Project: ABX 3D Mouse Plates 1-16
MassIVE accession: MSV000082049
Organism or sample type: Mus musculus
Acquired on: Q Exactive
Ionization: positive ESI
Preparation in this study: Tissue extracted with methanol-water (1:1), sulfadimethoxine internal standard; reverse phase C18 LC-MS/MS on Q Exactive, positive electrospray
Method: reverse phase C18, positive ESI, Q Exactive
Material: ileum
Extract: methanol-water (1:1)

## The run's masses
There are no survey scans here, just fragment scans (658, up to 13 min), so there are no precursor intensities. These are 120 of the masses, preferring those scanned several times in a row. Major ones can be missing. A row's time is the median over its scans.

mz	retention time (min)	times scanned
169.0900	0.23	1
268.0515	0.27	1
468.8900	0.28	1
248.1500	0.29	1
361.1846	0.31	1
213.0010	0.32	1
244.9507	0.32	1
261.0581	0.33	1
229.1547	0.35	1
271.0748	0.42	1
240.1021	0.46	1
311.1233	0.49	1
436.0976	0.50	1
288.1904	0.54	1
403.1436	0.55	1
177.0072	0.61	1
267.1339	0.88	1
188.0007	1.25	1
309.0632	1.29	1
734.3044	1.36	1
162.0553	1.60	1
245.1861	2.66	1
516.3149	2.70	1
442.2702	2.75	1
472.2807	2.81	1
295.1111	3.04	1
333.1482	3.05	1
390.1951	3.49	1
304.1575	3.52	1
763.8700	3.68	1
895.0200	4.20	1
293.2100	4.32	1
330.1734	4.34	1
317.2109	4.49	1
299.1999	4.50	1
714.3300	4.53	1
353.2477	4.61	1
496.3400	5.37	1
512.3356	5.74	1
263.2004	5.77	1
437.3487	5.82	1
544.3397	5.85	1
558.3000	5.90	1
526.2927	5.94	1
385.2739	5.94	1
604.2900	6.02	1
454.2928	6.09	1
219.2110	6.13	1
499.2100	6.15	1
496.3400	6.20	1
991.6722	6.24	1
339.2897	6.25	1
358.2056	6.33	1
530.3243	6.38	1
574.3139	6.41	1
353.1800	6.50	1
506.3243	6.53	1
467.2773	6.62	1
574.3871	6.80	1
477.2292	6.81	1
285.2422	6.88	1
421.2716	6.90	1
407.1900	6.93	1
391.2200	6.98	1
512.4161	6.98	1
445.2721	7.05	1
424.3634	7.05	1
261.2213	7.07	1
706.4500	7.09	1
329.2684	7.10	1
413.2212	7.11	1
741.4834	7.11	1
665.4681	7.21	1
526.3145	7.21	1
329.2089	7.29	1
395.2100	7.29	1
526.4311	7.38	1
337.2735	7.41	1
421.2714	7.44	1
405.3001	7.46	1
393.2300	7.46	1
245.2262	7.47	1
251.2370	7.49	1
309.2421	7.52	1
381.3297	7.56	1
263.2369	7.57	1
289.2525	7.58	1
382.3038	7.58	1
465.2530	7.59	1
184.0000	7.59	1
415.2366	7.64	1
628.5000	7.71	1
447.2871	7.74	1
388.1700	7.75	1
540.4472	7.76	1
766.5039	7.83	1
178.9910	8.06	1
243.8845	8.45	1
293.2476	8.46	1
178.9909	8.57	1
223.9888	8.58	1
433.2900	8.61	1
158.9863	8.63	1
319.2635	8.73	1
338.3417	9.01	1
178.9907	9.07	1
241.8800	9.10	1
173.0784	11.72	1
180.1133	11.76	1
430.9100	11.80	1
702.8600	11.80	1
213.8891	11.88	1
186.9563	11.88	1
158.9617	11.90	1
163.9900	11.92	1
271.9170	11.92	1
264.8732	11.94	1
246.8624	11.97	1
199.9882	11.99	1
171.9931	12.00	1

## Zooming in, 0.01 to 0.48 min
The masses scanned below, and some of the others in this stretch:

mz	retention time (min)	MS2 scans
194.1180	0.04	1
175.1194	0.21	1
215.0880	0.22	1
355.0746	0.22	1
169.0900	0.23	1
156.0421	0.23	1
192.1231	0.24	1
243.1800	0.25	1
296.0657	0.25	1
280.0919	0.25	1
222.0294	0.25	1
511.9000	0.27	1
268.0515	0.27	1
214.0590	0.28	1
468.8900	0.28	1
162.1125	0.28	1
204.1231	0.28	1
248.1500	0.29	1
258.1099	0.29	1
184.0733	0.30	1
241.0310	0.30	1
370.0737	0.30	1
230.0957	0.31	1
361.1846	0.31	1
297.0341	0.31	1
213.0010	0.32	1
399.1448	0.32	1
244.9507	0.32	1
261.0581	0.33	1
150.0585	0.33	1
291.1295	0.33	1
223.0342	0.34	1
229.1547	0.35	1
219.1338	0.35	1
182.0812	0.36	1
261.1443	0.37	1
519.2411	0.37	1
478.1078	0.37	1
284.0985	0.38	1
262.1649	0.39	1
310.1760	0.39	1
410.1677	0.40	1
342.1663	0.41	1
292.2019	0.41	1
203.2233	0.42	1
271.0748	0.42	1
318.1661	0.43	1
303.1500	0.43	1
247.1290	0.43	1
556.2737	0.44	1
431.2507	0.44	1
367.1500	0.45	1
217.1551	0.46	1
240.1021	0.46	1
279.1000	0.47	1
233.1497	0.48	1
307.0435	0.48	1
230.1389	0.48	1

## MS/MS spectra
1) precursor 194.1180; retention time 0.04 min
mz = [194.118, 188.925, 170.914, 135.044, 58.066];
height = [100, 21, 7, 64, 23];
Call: Tentatively (4-carboxyphenyl)methyl-trimethylazanium, C[N+](C)(C)Cc1ccc(C(=O)O)cc1 or a related isomer (C11H16NO2, [M]+). Confidence 0.52. Class: Benzene and substituted derivatives.
Candidates for C11H16NO2 [M]+, with the chance of each:
- 0.39 (4-carboxyphenyl)methyl-trimethylazanium, C[N+](C)(C)Cc1ccc(C(=O)O)cc1
- 0.03 (3-carboxyphenyl)methyl-trimethylazanium, C[N+](C)(C)Cc1cccc(C(=O)O)c1
- 0.58 something else
Peak formulas, by exact mass:
- 194.118: precursor
- 135.044: C8H7O2+ (C3H9N lost)
- 58.066: C3H8N+ (C8H8O2 lost)

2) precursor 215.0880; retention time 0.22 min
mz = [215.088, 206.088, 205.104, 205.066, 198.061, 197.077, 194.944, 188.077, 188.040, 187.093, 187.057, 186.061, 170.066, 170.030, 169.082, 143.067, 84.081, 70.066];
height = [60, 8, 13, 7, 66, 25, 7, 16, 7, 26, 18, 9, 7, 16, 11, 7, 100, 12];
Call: Mass differences fit NH3 to 198.061, H2O to 197.077, CO to 187.093, C2H4 to 187.057. Formula: undetermined. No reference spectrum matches.

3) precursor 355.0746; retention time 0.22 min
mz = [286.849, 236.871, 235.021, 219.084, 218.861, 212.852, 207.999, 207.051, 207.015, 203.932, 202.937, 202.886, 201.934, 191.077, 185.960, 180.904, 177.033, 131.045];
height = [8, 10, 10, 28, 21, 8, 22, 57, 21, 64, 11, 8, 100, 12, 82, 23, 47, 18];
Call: The ion is C10H19N4O6S2+. A better scan would help confirm this.

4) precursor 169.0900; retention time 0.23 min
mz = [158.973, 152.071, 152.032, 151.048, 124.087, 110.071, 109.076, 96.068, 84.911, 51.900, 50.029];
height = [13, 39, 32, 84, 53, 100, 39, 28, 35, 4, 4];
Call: Formula: undetermined. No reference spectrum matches.

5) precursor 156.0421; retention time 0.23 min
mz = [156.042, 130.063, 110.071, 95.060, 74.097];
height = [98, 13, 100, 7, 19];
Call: Likely inorganic or metal-containing ion. A better scan would help confirm this. Confidence 0.78.

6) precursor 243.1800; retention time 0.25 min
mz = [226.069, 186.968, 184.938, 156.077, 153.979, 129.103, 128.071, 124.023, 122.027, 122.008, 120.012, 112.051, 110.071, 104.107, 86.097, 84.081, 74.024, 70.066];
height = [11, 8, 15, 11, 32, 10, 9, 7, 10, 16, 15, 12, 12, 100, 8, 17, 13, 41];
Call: By mass alone: 156.077 C6H10N3O2+, 129.103 C6H13N2O+, 128.071 C6H10NO2+, 112.051 C4H6N3O+, 110.071 C5H8N3+, 104.107 C5H14NO+, 86.097 C5H12N+, 84.081 C5H10N+, 74.024 C2H4NO2+, 70.066 C4H8N+. Often a marker: 104.107 (choline), 84.081 (lysine or pipecolate immonium), 70.066 (proline immonium); isomers are possible. Formula: undetermined. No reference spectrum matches.

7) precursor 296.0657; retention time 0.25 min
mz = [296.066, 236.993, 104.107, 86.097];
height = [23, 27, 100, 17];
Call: [M+K]+ of C8H20NO6P, probably Glycero-3-phosphocholine, C[N+](C)(C)CCOP(=O)([O-])OCC(O)CO. Confidence 0.87. Class: Glycerophospholipids.
Candidates for C8H20NO6P [M+K]+, with the chance of each:
- 0.87 Glycero-3-phosphocholine, C[N+](C)(C)CCOP(=O)([O-])OCC(O)CO
- 0.13 something else
Peak formulas, by exact mass:
- 296.066: precursor
- 236.993: C5H11KO6P+ (C3H9N lost)
- 104.107: C5H14NO+ choline
- 86.097: C5H12N+

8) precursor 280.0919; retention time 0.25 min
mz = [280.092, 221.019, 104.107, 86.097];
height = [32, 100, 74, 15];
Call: Comes out with scan 7, and the two masses fit one molecule, C8H20NO6P, as [M+K]+ there and [M+Na]+ here. C8H20NO6P, seen as [M+Na]+; assigned to Glycero-3-phosphocholine, C[N+](C)(C)CCOP(=O)([O-])OCC(O)CO. Confidence 0.98. Class: Glycerophospholipids.
Candidates for C8H20NO6P [M+Na]+, with the chance of each:
- 0.98 Glycero-3-phosphocholine, C[N+](C)(C)CCOP(=O)([O-])OCC(O)CO
- 0.02 something else
Peak formulas, by exact mass:
- 280.092: precursor
- 221.019: C5H11NaO6P+ (C3H9N lost)
- 104.107: C5H14NO+ choline
- 86.097: C5H12N+ (C3H8NaO6P lost)

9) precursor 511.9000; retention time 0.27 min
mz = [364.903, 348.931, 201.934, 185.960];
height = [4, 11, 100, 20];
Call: Likely inorganic or metal-containing ion. Confidence 0.80.

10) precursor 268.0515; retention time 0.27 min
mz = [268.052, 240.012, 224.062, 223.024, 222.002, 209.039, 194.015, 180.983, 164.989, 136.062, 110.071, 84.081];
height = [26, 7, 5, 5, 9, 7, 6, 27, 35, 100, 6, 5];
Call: The ion is C9H15KN3O2S+. This ion alone may not settle the call.

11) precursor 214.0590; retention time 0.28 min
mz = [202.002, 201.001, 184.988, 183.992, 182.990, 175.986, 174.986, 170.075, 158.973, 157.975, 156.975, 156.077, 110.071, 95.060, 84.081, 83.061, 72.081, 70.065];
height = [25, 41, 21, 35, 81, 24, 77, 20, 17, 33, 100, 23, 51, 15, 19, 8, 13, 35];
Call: Best ion formula, uncertain: C6H13KN3O3+. This ion alone may not settle the call.

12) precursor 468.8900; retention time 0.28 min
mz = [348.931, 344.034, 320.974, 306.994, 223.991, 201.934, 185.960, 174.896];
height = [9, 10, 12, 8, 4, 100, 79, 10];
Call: Likely inorganic or metal-containing ion. Confidence 0.80.

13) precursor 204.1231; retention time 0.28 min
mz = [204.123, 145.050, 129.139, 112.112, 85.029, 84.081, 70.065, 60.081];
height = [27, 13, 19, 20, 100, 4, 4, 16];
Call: Tentatively Acetylcarnitine, CC(=O)OC(CC(=O)O)C[N+](C)(C)C or a related isomer (C9H18NO4, [M]+). Confidence 0.70.
Peak formulas, by exact mass:
- 204.123: precursor
- 145.050: C6H9O4+ (C3H9N lost)
- 112.112: C7H14N+ (C2H4O4 lost)
- 85.029: C4H5O2+ (C5H13NO2 lost)
- 84.081: C5H10N+ (C4H8O4 lost)
- 70.065: C4H8N+ (C5H10O4 lost)
- 60.081: C3H10N+ (C6H8O4 lost)

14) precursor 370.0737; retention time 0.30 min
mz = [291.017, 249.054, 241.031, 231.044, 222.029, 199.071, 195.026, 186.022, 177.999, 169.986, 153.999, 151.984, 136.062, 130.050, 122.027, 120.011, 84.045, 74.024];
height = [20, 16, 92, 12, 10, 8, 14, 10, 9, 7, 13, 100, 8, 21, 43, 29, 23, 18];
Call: Tentatively NC(CCC(=O)NC(CSSCC(N)C(=O)O)C(=O)O)C(=O)O (C11H19N3O7S2, [M+H]+). Confidence 0.61. Class: Carboxylic acids and derivatives.
Candidates for C11H19N3O7S2 [M+H]+, with the chance of each:
- 0.61 NC(CCC(=O)NC(CSSCC(N)C(=O)O)C(=O)O)C(=O)O
- 0.39 something else
Peak formulas, by exact mass:
- 249.054: C8H13N2O5S+ (C3H7NO2S lost)
- 241.031: C6H13N2O4S2+ (C5H7NO3 lost)
- 231.044: C8H11N2O4S+ (C3H9NO3S lost)
- 222.029: C10H10N2S2+•
- 199.071: C8H11N2O4+ (C3H9NO3S2 lost)
- 186.022: C7H8NO3S+ (C4H12N2O4S lost)
- 130.050: C5H8NO3+
- 122.027: C3H8NO2S+
- 120.011: C3H6NO2S+
- 84.045: C4H6NO+
- 74.024: C2H4NO2+

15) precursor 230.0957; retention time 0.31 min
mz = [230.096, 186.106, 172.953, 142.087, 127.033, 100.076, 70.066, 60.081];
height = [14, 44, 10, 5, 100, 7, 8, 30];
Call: [M+H]+ of Ergothioneine (C9H15N3O2S); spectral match. C[N+](C)(C)C(Cc1c[nH]c(=S)[nH]1)C(=O)[O-] A positional isomer or stereoisomer could give the same spectrum. (Carboxylic acids and derivatives).
Peak formulas, by exact mass:
- 230.096: precursor
- 186.106: C8H16N3S+ (CO2 lost)
- 127.033: C5H7N2S+ (C4H9NO2 lost)
- 60.081: C3H10N+ protonated trimethylamine

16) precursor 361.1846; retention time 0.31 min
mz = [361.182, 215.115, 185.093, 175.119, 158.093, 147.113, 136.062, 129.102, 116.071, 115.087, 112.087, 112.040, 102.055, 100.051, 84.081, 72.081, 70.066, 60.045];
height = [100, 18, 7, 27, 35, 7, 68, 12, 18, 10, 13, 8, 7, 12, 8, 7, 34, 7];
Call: Best ion formula, uncertain: C13H25N6O6+. Confidence 0.69.
Peak formulas, by exact mass:
- 361.182: precursor
- 215.115: C8H15N4O3+ (C5H10N2O3 lost)
- 185.093: C8H13N2O3+ (C5H12N4O3 lost)
- 175.119: C6H15N4O2+ (C7H10N2O4 lost)
- 158.093: C6H12N3O2+
- 147.113: C6H15N2O2+
- 136.062: C5H6N5+
- 129.102: C6H13N2O+
- 116.071: C5H10NO2+
- 115.087: C5H11N2O+
- 112.087: C5H10N3+
- 112.040: C5H6NO2+
- 102.055: C4H8NO2+
- 100.051: C3H6N3O+
- 84.081: C5H10N+
- 72.081: C4H10N+
- 70.066: C4H8N+
- 60.045: C2H6NO+

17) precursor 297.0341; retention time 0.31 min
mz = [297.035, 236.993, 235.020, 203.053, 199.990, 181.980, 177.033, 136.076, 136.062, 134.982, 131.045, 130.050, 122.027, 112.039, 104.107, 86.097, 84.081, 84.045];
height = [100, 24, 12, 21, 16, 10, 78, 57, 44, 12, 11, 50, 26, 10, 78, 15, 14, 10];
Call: Mass differences fit C6H10O5 to 134.982. By mass alone: 130.050 C5H8NO3+, 112.039 C5H6NO2+, 86.097 C5H12N+, 84.081 C5H10N+, 84.045 C4H6NO+. Often a marker: 86.097 (leucine or isoleucine immonium), 84.081 (lysine or pipecolate immonium); isomers are possible. Formula: undetermined. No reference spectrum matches.

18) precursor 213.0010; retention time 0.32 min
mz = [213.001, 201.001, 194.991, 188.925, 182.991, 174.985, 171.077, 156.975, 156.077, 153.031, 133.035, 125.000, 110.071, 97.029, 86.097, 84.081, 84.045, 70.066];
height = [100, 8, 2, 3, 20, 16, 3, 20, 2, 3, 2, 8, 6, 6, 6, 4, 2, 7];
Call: Mass differences fit H2O to 194.991, CH2O to 182.991, HPO3 to 133.035. Formula: undetermined. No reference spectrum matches.

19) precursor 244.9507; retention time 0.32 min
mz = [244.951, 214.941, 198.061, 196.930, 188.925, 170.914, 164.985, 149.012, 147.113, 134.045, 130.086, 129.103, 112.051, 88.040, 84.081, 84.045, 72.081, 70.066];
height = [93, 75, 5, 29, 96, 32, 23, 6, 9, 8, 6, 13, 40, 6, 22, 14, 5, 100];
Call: Likely inorganic or metal-containing ion. A better scan would help confirm this. Confidence 0.78.

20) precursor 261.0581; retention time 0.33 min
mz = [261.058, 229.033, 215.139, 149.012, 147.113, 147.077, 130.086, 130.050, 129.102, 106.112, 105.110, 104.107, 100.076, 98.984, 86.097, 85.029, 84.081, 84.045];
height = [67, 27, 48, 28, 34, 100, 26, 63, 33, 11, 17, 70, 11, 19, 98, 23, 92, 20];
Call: Mass differences fit CH4O to 229.033. By mass alone: 130.050 C5H8NO3+, 85.029 C4H5O2+, 84.045 C4H6NO+. Often a marker: 84.045 (glutamate or glutamine fragment); isomers are possible. Formula: undetermined. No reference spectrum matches.

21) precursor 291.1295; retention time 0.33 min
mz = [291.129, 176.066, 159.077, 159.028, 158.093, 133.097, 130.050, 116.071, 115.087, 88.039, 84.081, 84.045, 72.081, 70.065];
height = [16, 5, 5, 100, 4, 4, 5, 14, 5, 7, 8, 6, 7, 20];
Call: [M+H]+ of C10H18N4O6, probably Argininosuccinic acid, N=C(NCCCC(N)C(=O)O)NC(CC(=O)O)C(=O)O. Confidence 0.84. Class: Carboxylic acids and derivatives.
Candidates for C10H18N4O6 [M+H]+, with the chance of each:
- 0.87 Argininosuccinic acid, N=C(NCCCC(N)C(=O)O)NC(CC(=O)O)C(=O)O
- 0.13 something else
Peak formulas, by exact mass:
- 291.129: precursor
- 176.066: C5H10N3O4+ (C5H9NO2 lost)
- 159.077: C6H11N2O3+ (C4H8N2O3 lost)
- 159.028: C4H5N3O4+•
- 158.093: C6H12N3O2+ (C4H7NO4 lost)
- 133.097: C5H13N2O2+ (C5H6N2O4 lost)
- 130.050: C5H8NO3+ (C5H11N3O3 lost)
- 116.071: C5H10NO2+ (C5H9N3O4 lost)
- 115.087: C5H11N2O+ (C5H8N2O5 lost)
- 88.039: C3H6NO2+
- 84.081: C5H10N+
- 84.045: C4H6NO+
- 72.081: C4H10N+
- 70.065: C4H8N+

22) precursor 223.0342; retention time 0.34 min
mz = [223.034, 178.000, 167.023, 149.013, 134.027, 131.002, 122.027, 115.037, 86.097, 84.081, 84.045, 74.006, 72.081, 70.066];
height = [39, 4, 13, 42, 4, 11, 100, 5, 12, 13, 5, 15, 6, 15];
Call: Formula: undetermined. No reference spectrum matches.

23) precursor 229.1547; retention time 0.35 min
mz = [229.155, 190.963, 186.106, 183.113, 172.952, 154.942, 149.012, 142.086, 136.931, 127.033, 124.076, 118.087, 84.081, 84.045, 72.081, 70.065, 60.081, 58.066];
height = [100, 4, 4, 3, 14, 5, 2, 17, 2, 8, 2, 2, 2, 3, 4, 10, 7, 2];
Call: Tentatively Tmap, CC(C(=O)N1CCCC1C(=O)[O-])[N+](C)(C)C (C11H21N2O3, [M]+). Confidence 0.67. Class: Carboxylic acids and derivatives. A better scan would help confirm this.
Candidates for C11H20N2O3 [M]+, with the chance of each:
- 0.67 Tmap, CC(C(=O)N1CCCC1C(=O)[O-])[N+](C)(C)C
- 0.33 something else
Peak formulas, by exact mass:
- 229.155: precursor
- 183.113: C9H15N2O2+ (C2H6O lost)
- 142.086: C7H12NO2+ (C4H9NO lost)
- 124.076: C7H10NO+ (C4H11NO2 lost)
- 118.087: C5H12NO2+ (C6H9NO lost)
- 84.081: C5H10N+ (C6H11NO3 lost)
- 84.045: C4H6NO+ (C7H15NO2 lost)
- 72.081: C4H10N+ (C7H11NO3 lost)
- 70.065: C4H8N+ (C7H13NO3 lost)
- 60.081: C3H10N+ (C8H11NO3 lost)
- 58.066: C3H8N+ (C8H13NO3 lost)

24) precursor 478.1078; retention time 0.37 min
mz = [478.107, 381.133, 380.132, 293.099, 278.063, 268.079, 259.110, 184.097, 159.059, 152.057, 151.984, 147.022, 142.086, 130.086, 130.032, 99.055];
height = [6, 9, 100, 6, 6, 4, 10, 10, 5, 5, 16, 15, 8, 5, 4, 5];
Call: Mass differences fit H3PO4 to 380.132. By mass alone: 142.086 C7H12NO2+, 99.055 C4H7N2O+. Formula: undetermined. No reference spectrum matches.

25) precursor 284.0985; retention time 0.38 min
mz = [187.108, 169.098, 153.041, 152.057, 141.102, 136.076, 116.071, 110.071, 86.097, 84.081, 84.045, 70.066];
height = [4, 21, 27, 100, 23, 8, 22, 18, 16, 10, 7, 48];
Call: Tentatively Guanosine, Nc1nc2c(ncn2C2OC(CO)C(O)C2O)c(=O)[nH]1 (C10H13N5O5, [M+H]+). Confidence 0.66. Class: Purine nucleosides.
Candidates for C10H13N5O5 [M+H]+, with the chance of each:
- 0.66 Guanosine, Nc1nc2c(ncn2C2OC(CO)C(O)C2O)c(=O)[nH]1
- 0.34 something else
Peak formulas, by exact mass:
- 169.098: C8H13N2O2+ (C2HN3O3 lost)
- 153.041: C5H5N4O2+ (C5H9NO3 lost)
- 152.057: C5H6N5O+ (C5H8O4 lost)
- 141.102: C7H13N2O+ (C3HN3O4 lost)
- 136.076: C8H10NO+ (C2H4N4O4 lost)
- 116.071: C5H10NO2+ (C5H4N4O3 lost)
- 110.071: C5H8N3+ (C5H6N2O5 lost)
- 84.081: C5H10N+
- 84.045: C4H6NO+
- 70.066: C4H8N+

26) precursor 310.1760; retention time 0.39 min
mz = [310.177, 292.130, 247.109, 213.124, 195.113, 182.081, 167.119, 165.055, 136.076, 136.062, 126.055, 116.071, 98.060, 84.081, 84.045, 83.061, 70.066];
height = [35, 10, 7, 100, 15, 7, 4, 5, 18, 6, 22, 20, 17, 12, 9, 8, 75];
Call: [M+H]+ of C15H23N3O4; probably Pro-Pro-Pro, O=C(O)C1CCCN1C(=O)C1CCCN1C(=O)C1CCCN1 or a near isomer. Confidence 0.76. Class: Polypeptides.
Peak formulas, by exact mass:
- 310.177: precursor
- 247.109: C13H15N2O3+
- 213.124: C10H17N2O3+ (C5H7NO lost)
- 195.113: C10H15N2O2+ (C5H9NO2 lost)
- 182.081: C9H12NO3+ (C6H12N2O lost)
- 167.119: C9H15N2O+ (C6H9NO3 lost)
- 165.055: C9H9O3+ (C6H15N3O lost)
- 136.076: C8H10NO+ (C7H14N2O3 lost)
- 126.055: C6H8NO2+ (C9H16N2O2 lost)
- 116.071: C5H10NO2+ (C10H14N2O2 lost)
- 98.060: C5H8NO+
- 84.081: C5H10N+
- 84.045: C4H6NO+
- 83.061: C4H7N2+
- 70.066: C4H8N+

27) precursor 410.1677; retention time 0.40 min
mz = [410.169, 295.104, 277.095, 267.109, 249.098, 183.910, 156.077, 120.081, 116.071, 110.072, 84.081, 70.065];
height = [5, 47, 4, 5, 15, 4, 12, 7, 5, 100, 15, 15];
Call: By mass alone: 120.081 C8H10N+, 110.072 C5H8N3+, 84.081 C5H10N+, 70.065 C4H8N+. Often a marker: 110.072 (histidine immonium); isomers are possible. Formula candidates: C17H24N5O7+, score 0.20. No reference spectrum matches. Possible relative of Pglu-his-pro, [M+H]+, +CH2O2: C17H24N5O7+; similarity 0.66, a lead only.

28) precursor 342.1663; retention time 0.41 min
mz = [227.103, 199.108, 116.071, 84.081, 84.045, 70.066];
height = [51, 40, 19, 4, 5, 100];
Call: [M+H]+ of C15H23N3O6; probably Pro-Glu-Pro, O=C(O)CCC(NC(=O)C1CCCN1)C(=O)N1CCCC1C(=O)O or a near isomer. Confidence 0.73. Class: Polypeptides.
Peak formulas, by exact mass:
- 227.103: C10H15N2O4+ (C5H9NO2 lost)
- 199.108: C9H15N2O3+ (C6H9NO3 lost)
- 116.071: C5H10NO2+
- 84.081: C5H10N+
- 84.045: C4H6NO+
- 70.066: C4H8N+

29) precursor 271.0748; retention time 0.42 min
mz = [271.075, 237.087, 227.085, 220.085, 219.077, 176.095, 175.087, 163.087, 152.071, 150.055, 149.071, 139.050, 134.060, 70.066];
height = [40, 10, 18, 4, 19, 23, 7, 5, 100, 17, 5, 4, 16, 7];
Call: Tentatively Cc1ncc(CO)c(C2NC(C(=O)O)CS2)c1O (C11H14N2O4S, [M+H]+). Confidence 0.55. Class: Carboxylic acids and derivatives.
Candidates for C11H14N2O4S [M+H]+, with the chance of each:
- 0.55 Cc1ncc(CO)c(C2NC(C(=O)O)CS2)c1O
- 0.07 Cc1ncc(CO)c(C=NC(CS)C(=O)O)c1O (in silico)
- 0.38 something else
Peak formulas, by exact mass:
- 271.075: precursor
- 237.087: C11H13N2O4+ (H2S lost)
- 227.085: C10H15N2O2S+ (CO2 lost)
- 219.077: C11H11N2O3+
- 176.095: C10H12N2O+•
- 175.087: C10H11N2O+ (CH4O3S lost)
- 163.087: C9H11N2O+ (C2H4O3S lost)
- 152.071: C8H10NO2+ (C3H5NO2S lost)
- 150.055: C8H8NO2+ (C3H7NO2S lost)
- 149.071: C8H9N2O+ (C3H6O3S lost)
- 139.050: C6H7N2O2+ (C5H8O2S lost)
- 134.060: C8H8NO+ (C3H7NO3S lost)
- 70.066: C4H8N+

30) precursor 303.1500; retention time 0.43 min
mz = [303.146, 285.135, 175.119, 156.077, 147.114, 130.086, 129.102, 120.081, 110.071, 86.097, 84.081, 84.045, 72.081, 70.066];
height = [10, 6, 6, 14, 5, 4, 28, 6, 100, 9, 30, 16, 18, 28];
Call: By mass alone: 129.102 C6H13N2O+, 120.081 C8H10N+, 110.071 C5H8N3+, 86.097 C5H12N+, 84.081 C5H10N+, 84.045 C4H6NO+, 72.081 C4H10N+, 70.066 C4H8N+. Often a marker: 110.071 (histidine immonium), 84.081 (lysine or pipecolate immonium), 84.045 (glutamate or glutamine fragment); isomers are possible. Formula: undetermined. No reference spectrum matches.

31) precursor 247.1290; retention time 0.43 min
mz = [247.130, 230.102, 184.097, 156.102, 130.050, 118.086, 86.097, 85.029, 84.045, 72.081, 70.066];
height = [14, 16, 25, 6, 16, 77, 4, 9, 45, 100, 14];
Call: [M+H]+ of C10H18N2O5, probably gamma-glutamylvaline, CC(C)C(NC(=O)CCC(N)C(=O)O)C(=O)O. Confidence 0.70. Class: Carboxylic acids and derivatives.
Candidates for C10H18N2O5 [M+H]+, with the chance of each:
- 0.70 gamma-glutamylvaline, CC(C)C(NC(=O)CCC(N)C(=O)O)C(=O)O
- 0.04 2-amino-5-[[(1S)-1-carboxybutyl]amino]-5-oxopentanoic acid, CCCC(NC(=O)CCC(N)C(=O)O)C(=O)O
- 0.26 something else
Peak formulas, by exact mass:
- 247.130: precursor
- 230.102: C10H16NO5+ (NH3 lost)
- 184.097: C9H14NO3+ (CH5NO2 lost)
- 156.102: C8H14NO2+ (C2H5NO3 lost)
- 130.050: C5H8NO3+ (C5H11NO2 lost)
- 118.086: C5H12NO2+ (C5H7NO3 lost)
- 86.097: C5H12N+ (C5H7NO5 lost)
- 85.029: C4H5O2+ (C6H14N2O3 lost)
- 84.045: C4H6NO+ (C6H13NO4 lost)
- 72.081: C4H10N+ valine immonium
- 70.066: C4H8N+ (C6H11NO5 lost)

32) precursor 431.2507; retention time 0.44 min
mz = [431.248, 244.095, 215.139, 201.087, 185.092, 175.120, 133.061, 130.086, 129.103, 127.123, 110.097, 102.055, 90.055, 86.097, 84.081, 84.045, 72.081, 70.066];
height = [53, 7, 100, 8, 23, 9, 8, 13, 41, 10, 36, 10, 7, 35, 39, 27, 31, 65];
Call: By mass alone: 130.086 C6H12NO2+, 129.103 C6H13N2O+, 127.123 C7H15N2+, 110.097 C7H12N+, 102.055 C4H8NO2+, 90.055 C3H8NO2+, 86.097 C5H12N+, 84.081 C5H10N+, 84.045 C4H6NO+, 72.081 C4H10N+, 70.066 C4H8N+. Often a marker: 86.097 (leucine or isoleucine immonium), 84.081 (lysine or pipecolate immonium), 84.045 (glutamate or glutamine fragment); isomers are possible. Formula candidates: C19H35N4O7+, score 0.12. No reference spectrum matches.

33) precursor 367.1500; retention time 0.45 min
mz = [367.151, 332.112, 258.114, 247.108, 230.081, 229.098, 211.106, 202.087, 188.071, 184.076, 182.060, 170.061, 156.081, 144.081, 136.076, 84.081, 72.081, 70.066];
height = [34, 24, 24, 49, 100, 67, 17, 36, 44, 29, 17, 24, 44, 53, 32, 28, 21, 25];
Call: Tentatively Tryptophan 2-C-mannoside, NC(Cc1c(C2OC(CO)C(O)C(O)C2O)[nH]c2ccccc12)C(=O)O (C17H22N2O7, [M+H]+). Confidence 0.53.
Candidates for C17H22N2O7 [M+H]+, with the chance of each:
- 0.53 Tryptophan 2-C-mannoside, NC(Cc1c(C2OC(CO)C(O)C(O)C2O)[nH]c2ccccc12)C(=O)O
- 0.12 1-beta-D-Glucopyranosyl-L-tryptophan, NC(Cc1cn(C2OC(CO)C(O)C(O)C2O)c2ccccc12)C(=O)O
- 0.07 O=C(O)C1Cc2c([nH]c3ccccc23)C(C(O)C(O)C(O)C(O)CO)N1
- 0.03 NC(Cc1c[nH]c2ccccc12)C(=O)OC1C(O)OC(CO)C(O)C1O
- 0.25 something else
Peak formulas, by exact mass:
- 367.151: precursor
- 332.112: C17H18NO6+ (H2O + NH3 lost)
- 258.114: C15H16NO3+ (C2H7NO4 lost)
- 247.108: C13H15N2O3+ (C4H8O4 lost)
- 230.081: C13H12NO3+ (C4H11NO4 lost)
- 229.098: C13H13N2O2+ (C4H10O5 lost)
- 202.087: C12H12NO2+ (C5H11NO5 lost)
- 188.071: C11H10NO2+ (C6H13NO5 lost)
- 184.076: C12H10NO+ (C5H13NO6 lost)
- 182.060: C12H8NO+
- 170.061: C11H8NO+ (C6H15NO6 lost)
- 156.081: C11H10N+
- 144.081: C10H10N+
- 136.076: C8H10NO+
- 84.081: C5H10N+
- 72.081: C4H10N+
- 70.066: C4H8N+

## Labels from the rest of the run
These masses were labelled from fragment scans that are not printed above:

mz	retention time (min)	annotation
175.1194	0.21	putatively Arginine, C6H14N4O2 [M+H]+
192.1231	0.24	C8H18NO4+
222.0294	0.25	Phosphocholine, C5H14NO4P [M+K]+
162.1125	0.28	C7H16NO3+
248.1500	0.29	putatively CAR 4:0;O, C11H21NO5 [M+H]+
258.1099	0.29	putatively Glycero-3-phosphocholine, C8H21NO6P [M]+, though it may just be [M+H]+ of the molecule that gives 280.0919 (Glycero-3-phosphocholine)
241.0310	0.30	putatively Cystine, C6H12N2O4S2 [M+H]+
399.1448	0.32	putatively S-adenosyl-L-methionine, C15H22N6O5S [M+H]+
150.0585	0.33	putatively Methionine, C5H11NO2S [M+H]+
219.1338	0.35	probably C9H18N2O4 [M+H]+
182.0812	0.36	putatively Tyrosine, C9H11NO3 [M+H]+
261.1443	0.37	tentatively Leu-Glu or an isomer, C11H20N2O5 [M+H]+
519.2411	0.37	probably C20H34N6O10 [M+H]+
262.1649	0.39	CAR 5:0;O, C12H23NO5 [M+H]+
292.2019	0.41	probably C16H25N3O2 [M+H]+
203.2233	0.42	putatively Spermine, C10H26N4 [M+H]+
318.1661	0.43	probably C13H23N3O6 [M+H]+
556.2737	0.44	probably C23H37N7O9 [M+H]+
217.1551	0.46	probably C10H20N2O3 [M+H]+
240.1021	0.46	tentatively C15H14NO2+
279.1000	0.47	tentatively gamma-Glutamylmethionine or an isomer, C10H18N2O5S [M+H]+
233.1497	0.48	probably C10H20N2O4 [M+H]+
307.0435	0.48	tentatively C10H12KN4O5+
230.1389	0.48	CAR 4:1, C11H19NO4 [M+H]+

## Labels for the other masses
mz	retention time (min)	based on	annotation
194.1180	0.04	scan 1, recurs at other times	tentatively (4-carboxyphenyl)methyl-trimethylazanium or an isomer, C11H16NO2 [M]+, usually a lab contaminant (perhaps background, or a peak's tail)
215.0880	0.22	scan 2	no label
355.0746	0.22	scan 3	probably C10H19N4O6S2+
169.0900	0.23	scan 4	no label
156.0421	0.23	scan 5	probably an inorganic or metal-containing ion
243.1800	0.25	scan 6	no label
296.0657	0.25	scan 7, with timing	probably [M+K]+ of the molecule that gives 280.0919 (Glycero-3-phosphocholine)
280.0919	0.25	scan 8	Glycero-3-phosphocholine, C8H20NO6P [M+Na]+
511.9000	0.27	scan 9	probably an inorganic or metal-containing ion
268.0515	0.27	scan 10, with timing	probably [M+K]+ of the molecule that gives 230.0957 (putatively Ergothioneine)
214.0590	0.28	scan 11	tentatively C6H13KN3O3+
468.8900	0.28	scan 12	probably an inorganic or metal-containing ion
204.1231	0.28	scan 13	tentatively Acetylcarnitine or an isomer, C9H18NO4 [M]+
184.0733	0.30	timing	probably [M+H]+ of the molecule that gives 222.0294 (Phosphocholine)
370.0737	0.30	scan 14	tentatively NC(CCC(=O)NC(CSSCC(N)C(=O)O)C(=O)O)C(=O)O, C11H19N3O7S2 [M+H]+
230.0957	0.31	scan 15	putatively Ergothioneine, C9H15N3O2S [M+H]+
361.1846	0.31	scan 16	tentatively C13H25N6O6+
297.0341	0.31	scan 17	no label
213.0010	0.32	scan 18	no label
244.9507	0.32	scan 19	probably an inorganic or metal-containing ion
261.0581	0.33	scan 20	no label
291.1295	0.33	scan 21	likely Argininosuccinic acid, C10H18N4O6 [M+H]+
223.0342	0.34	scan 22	no label
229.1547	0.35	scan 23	tentatively Tmap, C11H21N2O3 [M]+
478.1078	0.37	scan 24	no label
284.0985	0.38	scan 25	tentatively Guanosine, C10H13N5O5 [M+H]+
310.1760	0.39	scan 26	likely Pro-Pro-Pro or an isomer, C15H23N3O4 [M+H]+
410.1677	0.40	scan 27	no label
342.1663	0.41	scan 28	likely Pro-Glu-Pro or an isomer, C15H23N3O6 [M+H]+
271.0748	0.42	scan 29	tentatively Cc1ncc(CO)c(C2NC(C(=O)O)CS2)c1O, C11H14N2O4S [M+H]+
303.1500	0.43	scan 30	no label
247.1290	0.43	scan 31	likely gamma-glutamylvaline, C10H18N2O5 [M+H]+
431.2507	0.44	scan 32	no label
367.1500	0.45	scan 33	tentatively Tryptophan 2-C-mannoside, C17H22N2O7 [M+H]+

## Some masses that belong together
- At 0.25 min, 2 masses probably come from one molecule, Glycero-3-phosphocholine (C8H20NO6P): 280.0919 [M+Na]+ and 296.0657 [M+K]+.
- At 0.25 min, 2 masses probably come from one molecule, Phosphocholine (C5H14NO4P): 222.0294 [M+K]+ and 184.0733 [M+H]+.
- At 0.31 min, 2 masses probably come from one molecule, putatively Ergothioneine (C9H15N3O2S): 230.0957 [M+H]+ and 268.0515 [M+K]+.